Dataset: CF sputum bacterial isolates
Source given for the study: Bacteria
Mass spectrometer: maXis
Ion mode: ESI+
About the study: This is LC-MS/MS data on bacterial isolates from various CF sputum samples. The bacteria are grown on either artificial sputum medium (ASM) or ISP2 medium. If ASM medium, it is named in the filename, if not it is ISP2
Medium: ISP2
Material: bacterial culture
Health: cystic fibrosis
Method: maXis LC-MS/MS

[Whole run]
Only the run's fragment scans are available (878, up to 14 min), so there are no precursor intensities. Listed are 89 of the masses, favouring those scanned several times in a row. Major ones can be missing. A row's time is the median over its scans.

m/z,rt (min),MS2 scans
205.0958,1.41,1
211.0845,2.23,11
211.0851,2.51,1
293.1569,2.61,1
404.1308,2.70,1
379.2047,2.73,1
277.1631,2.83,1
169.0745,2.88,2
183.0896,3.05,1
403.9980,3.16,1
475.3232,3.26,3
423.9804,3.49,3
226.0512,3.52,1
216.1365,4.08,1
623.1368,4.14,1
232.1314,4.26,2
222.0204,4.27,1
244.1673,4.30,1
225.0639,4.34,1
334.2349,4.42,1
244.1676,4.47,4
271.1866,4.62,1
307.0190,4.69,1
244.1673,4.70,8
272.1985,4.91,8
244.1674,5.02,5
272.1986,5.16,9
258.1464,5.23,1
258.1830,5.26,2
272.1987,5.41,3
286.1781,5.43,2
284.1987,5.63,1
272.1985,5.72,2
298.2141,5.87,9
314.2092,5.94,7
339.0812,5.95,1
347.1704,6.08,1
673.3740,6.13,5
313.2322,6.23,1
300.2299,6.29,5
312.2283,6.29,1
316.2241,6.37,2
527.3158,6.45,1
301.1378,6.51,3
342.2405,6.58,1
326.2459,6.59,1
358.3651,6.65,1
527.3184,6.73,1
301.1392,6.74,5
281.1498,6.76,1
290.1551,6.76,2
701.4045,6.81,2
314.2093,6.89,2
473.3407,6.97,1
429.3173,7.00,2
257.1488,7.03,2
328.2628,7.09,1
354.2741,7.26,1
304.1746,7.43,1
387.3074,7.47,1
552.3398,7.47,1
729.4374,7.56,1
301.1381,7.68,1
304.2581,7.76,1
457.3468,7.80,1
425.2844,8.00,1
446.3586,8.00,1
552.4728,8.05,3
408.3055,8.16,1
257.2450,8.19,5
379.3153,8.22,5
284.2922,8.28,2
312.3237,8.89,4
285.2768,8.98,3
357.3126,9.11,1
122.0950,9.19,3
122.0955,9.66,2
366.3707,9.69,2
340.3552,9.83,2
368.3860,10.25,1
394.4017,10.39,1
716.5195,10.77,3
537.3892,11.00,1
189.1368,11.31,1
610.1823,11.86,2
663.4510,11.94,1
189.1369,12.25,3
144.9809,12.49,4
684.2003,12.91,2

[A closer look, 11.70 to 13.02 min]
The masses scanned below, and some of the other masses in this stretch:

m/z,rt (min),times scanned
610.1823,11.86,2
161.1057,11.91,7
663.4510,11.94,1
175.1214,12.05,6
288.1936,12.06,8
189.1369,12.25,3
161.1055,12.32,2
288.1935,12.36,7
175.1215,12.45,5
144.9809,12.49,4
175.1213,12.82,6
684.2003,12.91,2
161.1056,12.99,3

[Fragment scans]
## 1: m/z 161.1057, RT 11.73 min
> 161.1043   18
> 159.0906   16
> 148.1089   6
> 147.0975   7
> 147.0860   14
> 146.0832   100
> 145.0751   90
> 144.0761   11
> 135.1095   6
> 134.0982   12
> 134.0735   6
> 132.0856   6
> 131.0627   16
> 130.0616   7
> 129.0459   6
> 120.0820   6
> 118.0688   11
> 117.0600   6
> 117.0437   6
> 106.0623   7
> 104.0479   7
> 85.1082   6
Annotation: Likely formula C10H12N2 ([M+H]+, ion C10H13N2+).
Fragment ions:
- 146.0832 = C9H10N2+•
- 145.0751 = C9H9N2+ (loss of CH4)

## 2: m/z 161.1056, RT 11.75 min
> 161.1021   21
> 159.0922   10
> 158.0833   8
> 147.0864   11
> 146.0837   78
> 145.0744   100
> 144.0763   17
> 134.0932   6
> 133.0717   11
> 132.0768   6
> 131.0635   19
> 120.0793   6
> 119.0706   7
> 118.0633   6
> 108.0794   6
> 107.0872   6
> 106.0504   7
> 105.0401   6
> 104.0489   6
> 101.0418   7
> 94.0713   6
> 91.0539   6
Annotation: The ion is C10H13N2+. This scan alone may not settle the call. Much of the strong signal is not assigned to this ion.

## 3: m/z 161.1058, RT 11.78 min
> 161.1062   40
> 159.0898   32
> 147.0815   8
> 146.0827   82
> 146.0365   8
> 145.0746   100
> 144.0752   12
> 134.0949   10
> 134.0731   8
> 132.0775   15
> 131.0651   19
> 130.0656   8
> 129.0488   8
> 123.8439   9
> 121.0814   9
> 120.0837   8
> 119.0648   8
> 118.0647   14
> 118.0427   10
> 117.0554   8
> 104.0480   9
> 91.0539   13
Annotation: Likely formula C10H12N2 ([M+H]+, ion C10H13N2+).

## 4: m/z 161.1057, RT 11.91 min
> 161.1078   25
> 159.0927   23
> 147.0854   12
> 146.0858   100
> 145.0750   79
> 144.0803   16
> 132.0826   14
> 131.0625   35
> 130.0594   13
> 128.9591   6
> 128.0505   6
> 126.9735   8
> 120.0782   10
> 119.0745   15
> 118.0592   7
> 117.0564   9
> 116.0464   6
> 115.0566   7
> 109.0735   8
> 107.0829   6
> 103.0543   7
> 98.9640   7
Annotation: The ion is C10H13N2+. This scan alone may not settle the call. Much of the strong signal is not assigned to this ion.

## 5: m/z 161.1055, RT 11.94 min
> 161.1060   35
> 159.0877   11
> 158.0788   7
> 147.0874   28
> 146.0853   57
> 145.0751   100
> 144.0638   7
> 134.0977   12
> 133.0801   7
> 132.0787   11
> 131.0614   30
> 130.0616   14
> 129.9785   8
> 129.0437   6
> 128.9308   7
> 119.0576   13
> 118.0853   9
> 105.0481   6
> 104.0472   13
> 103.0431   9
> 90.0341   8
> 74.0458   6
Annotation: Tentative composition C10H13N2+. This scan alone may not settle the call.

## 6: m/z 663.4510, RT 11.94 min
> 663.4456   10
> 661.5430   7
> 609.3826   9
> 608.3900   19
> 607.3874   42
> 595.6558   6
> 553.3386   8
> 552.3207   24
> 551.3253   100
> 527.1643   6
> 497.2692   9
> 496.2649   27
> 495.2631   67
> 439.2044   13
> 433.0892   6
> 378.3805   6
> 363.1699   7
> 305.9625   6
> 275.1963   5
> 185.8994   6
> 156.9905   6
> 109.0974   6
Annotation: The ion is C42H64O4P+. This scan alone may not settle the call.

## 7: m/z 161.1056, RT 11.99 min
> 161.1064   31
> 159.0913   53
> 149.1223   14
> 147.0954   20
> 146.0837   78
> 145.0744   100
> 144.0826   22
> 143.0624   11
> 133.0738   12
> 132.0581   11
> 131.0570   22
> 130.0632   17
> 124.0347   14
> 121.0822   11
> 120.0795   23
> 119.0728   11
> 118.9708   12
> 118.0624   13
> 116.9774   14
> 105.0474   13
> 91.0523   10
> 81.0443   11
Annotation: Tentative composition C10H13N2+. This scan alone may not settle the call. Much of the strong signal is not assigned to this ion.

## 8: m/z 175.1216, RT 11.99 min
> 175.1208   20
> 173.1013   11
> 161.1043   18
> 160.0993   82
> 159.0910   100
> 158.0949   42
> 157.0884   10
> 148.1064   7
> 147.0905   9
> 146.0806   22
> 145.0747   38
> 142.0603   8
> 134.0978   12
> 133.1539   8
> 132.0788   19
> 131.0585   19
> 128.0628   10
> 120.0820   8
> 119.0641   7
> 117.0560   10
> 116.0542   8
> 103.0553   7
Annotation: Likely formula C11H14N2 ([M+H]+, ion C11H15N2+). This scan alone may not settle the call.
Fragment ions:
- 160.0993 = C10H12N2+•
- 159.0910 = C10H11N2+ (loss of CH4)

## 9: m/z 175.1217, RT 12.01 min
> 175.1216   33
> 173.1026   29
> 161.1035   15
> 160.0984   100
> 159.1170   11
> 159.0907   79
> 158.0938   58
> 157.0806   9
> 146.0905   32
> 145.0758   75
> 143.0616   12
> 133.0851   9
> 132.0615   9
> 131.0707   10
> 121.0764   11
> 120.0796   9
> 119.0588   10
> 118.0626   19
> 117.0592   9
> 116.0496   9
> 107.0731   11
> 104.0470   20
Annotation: Likely formula C11H14N2 ([M+H]+, ion C11H15N2+).

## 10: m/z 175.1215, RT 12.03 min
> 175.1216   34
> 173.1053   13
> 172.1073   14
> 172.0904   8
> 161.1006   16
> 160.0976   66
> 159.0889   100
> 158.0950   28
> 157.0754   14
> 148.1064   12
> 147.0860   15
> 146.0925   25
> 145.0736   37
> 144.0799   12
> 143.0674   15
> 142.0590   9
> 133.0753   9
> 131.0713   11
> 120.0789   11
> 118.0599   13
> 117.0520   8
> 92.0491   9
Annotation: Tentative composition C11H15N2+. This scan alone may not settle the call. Much of the strong signal is not assigned to this ion.

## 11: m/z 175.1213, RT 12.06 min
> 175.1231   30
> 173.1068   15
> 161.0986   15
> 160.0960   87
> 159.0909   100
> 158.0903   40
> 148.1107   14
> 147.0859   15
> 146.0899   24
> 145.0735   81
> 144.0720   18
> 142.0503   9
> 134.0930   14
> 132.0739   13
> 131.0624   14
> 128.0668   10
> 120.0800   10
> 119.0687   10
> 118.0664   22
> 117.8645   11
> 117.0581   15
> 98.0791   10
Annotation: Tentative composition C11H15N2+. This scan alone may not settle the call. Much of the strong signal is not assigned to this ion.

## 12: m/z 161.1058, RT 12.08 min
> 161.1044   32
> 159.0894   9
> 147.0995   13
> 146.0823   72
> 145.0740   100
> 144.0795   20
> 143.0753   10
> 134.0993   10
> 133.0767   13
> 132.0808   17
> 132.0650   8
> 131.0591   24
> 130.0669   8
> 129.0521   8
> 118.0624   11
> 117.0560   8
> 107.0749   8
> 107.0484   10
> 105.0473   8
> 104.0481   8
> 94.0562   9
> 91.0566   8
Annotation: Tentative composition C10H13N2+. This scan alone may not settle the call. Much of the strong signal is not assigned to this ion.

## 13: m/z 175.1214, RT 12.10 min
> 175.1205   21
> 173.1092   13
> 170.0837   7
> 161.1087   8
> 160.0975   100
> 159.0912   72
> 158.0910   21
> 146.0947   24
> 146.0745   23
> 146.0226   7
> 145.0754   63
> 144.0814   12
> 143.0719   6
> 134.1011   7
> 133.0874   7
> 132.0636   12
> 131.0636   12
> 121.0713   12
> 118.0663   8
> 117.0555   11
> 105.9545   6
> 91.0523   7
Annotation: Tentative composition C11H15N2+. This scan alone may not settle the call. Much of the strong signal is not assigned to this ion.

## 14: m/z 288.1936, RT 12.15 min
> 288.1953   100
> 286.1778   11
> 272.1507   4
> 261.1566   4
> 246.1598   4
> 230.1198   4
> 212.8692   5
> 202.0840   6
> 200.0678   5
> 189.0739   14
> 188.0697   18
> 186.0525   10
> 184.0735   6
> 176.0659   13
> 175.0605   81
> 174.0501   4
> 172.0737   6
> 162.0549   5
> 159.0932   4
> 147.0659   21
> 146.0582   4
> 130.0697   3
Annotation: Tentative composition C18H26NO2+. Much of the strong signal is not assigned to this ion.

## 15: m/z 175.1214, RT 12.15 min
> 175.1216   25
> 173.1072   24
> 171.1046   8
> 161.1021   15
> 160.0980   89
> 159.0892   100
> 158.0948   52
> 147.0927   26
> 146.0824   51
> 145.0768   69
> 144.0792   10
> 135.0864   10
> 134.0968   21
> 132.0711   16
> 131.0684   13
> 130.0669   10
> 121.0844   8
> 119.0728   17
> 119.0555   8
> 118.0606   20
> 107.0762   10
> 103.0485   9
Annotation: Tentative composition C11H15N2+. This scan alone may not settle the call.

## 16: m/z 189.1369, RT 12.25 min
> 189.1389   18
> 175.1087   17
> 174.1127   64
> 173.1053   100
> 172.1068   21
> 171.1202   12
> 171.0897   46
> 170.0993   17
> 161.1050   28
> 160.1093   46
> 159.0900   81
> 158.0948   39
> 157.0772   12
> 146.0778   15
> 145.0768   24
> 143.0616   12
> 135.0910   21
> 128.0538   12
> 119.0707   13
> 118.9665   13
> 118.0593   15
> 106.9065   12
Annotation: Tentative composition C12H17N2+. This spectrum alone may not be enough to confirm it. Much of the strong signal is not assigned to this ion.

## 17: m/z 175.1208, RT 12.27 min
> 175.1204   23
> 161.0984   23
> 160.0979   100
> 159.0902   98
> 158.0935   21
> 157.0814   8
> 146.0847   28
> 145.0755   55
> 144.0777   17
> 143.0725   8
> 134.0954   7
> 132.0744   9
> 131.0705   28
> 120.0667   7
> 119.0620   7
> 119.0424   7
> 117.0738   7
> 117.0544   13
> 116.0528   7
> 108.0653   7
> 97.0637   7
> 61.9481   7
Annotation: Likely formula C11H14N2 ([M+H]+, ion C11H15N2+).

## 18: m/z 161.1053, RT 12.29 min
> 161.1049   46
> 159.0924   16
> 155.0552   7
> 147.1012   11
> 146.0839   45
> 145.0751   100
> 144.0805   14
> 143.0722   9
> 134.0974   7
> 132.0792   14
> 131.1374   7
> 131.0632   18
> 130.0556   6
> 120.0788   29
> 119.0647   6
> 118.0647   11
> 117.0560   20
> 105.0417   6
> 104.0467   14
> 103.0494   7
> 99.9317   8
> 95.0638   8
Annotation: Tentative composition C10H13N2+. This scan alone may not settle the call.
Fragment ions:
- 146.0839 = C9H10N2+•
- 145.0751 = C9H9N2+ (loss of CH4)
- 144.0805 = C10H10N+ (loss of NH3)
- 118.0647 = C8H8N+ (loss of C2H5N)

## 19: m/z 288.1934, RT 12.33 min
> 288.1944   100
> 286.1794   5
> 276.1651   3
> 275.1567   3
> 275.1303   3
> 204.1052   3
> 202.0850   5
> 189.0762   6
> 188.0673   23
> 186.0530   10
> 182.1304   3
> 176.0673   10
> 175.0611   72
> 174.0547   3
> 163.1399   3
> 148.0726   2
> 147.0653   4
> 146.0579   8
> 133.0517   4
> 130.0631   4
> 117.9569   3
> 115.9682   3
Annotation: Tentative composition C18H26NO2+.

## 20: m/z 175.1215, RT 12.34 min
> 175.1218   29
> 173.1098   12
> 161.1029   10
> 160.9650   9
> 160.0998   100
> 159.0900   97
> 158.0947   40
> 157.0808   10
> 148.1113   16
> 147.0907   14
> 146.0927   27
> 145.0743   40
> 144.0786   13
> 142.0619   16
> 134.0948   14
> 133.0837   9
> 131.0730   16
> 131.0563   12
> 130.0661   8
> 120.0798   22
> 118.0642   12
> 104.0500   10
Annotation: Tentative composition C11H15N2+. Much of the strong signal is not assigned to this ion.

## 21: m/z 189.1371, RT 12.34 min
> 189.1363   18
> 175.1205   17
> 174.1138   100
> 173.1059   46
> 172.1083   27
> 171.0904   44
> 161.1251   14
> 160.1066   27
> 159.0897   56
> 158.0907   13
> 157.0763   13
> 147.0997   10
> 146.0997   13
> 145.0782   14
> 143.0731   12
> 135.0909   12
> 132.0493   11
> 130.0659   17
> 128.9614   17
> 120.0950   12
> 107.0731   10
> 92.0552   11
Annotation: Tentative composition C12H17N2+. This scan alone may not settle the call. Much of the strong signal is not assigned to this ion.

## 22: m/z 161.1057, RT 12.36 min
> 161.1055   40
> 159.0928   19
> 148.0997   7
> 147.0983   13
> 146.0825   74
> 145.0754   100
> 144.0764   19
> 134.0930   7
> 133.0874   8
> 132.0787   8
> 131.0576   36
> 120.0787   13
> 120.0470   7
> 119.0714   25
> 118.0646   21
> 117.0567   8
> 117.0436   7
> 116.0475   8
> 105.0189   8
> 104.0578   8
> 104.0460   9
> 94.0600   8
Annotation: Tentative composition C10H13N2+. This scan alone may not settle the call.

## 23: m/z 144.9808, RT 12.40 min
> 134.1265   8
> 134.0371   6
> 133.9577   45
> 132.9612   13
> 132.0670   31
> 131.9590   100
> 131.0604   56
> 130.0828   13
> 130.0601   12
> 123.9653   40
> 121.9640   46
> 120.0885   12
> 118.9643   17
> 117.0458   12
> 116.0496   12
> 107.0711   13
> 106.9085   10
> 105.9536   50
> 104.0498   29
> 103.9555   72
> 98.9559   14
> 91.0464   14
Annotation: Tentative composition C5H2N2NaS+. This spectrum alone may not be enough to confirm it. Much of the strong signal is not assigned to this ion.

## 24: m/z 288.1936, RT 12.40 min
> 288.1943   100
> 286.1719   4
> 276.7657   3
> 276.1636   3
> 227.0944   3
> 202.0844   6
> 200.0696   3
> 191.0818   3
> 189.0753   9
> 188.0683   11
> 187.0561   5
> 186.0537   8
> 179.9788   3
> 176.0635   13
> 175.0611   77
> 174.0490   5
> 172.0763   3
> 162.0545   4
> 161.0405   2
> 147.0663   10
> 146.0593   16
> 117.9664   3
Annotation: Tentative composition C18H26NO2+. This scan alone may not settle the call.

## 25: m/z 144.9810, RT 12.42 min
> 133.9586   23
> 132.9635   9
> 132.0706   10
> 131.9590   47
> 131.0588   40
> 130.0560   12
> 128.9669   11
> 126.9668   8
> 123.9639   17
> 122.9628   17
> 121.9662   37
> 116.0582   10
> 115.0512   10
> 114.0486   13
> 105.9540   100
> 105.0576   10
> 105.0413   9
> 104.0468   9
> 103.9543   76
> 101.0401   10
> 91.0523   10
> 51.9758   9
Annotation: Tentative composition C5H2N2NaS+. This spectrum alone may not be enough to confirm it. Much of the strong signal is not assigned to this ion.

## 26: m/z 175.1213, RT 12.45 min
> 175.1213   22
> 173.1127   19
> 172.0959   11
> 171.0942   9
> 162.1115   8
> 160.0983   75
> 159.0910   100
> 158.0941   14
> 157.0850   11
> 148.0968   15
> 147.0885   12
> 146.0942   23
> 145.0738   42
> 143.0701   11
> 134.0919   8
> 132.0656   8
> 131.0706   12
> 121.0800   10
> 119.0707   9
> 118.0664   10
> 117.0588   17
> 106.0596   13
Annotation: Tentative composition C11H15N2+. This scan alone may not settle the call.

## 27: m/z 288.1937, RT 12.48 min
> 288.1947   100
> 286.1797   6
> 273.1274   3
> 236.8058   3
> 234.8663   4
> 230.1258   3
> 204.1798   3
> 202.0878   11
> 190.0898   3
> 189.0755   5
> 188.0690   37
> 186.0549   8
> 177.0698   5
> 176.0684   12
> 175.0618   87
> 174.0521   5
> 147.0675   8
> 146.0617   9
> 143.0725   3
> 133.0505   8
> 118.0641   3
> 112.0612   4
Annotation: Tentative composition C18H26NO2+. Likely class: Quinolines and derivatives.

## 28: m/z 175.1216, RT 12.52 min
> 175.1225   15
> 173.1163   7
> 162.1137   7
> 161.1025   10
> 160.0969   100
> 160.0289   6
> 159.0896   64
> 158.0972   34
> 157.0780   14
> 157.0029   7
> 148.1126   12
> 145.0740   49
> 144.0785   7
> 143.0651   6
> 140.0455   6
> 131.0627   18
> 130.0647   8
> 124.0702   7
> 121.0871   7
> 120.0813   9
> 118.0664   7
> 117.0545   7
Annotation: Likely formula C11H14N2 ([M+H]+, ion C11H15N2+). Much of the strong signal is not assigned to this ion.

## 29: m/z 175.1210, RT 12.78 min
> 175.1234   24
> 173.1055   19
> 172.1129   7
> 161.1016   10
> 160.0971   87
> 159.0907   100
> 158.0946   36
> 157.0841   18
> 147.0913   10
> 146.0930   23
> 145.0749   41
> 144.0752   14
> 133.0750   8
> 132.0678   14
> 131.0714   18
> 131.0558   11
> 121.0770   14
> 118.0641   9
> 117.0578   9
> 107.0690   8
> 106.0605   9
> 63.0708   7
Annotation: Tentative composition C11H15N2+. This scan alone may not settle the call.

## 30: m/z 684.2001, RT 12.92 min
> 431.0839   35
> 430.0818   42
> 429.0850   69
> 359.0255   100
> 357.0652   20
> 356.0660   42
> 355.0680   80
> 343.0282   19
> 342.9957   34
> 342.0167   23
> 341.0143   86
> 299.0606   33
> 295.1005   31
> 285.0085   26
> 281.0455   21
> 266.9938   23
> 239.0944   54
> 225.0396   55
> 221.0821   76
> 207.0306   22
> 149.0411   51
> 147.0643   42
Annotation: Reads as siloxane background ion.

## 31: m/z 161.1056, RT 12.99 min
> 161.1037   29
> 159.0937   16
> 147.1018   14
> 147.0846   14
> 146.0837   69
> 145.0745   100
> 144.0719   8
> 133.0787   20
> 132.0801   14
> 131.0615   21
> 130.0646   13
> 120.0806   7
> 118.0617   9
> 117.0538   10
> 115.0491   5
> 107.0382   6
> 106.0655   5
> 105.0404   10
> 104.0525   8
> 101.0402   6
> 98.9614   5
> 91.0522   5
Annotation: Tentative composition C10H13N2+. This scan alone may not settle the call. Much of the strong signal is not assigned to this ion.

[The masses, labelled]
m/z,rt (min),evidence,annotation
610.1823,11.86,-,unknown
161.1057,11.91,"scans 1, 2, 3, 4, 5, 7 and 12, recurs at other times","probably C10H12N2 [M+H]+ (perhaps background, or a peak's tail)"
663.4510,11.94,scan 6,probably C42H64O4P+
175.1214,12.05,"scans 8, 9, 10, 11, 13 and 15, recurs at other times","probably C11H14N2 [M+H]+ (perhaps background, or a peak's tail)"
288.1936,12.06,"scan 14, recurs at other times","tentatively C18H26NO2+ (the spectrum may be mixed) (perhaps background, or a peak's tail)"
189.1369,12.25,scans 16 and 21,tentatively C12H17N2+ (the spectrum may be mixed)
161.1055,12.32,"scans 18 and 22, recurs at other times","tentatively C10H13N2+ (perhaps background, or a peak's tail)"
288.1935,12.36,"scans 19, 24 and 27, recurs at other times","tentatively C18H26NO2+ (perhaps background, or a peak's tail)"
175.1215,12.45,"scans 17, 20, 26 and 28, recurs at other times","probably C11H14N2 [M+H]+ (perhaps background, or a peak's tail)"
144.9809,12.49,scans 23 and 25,tentatively C5H2N2NaS+ (the spectrum may be mixed)
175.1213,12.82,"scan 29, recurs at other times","tentatively C11H15N2+ (perhaps background, or a peak's tail)"
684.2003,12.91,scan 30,probably a siloxane background ion
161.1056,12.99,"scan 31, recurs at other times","tentatively C10H13N2+ (the spectrum may be mixed) (perhaps background, or a peak's tail)"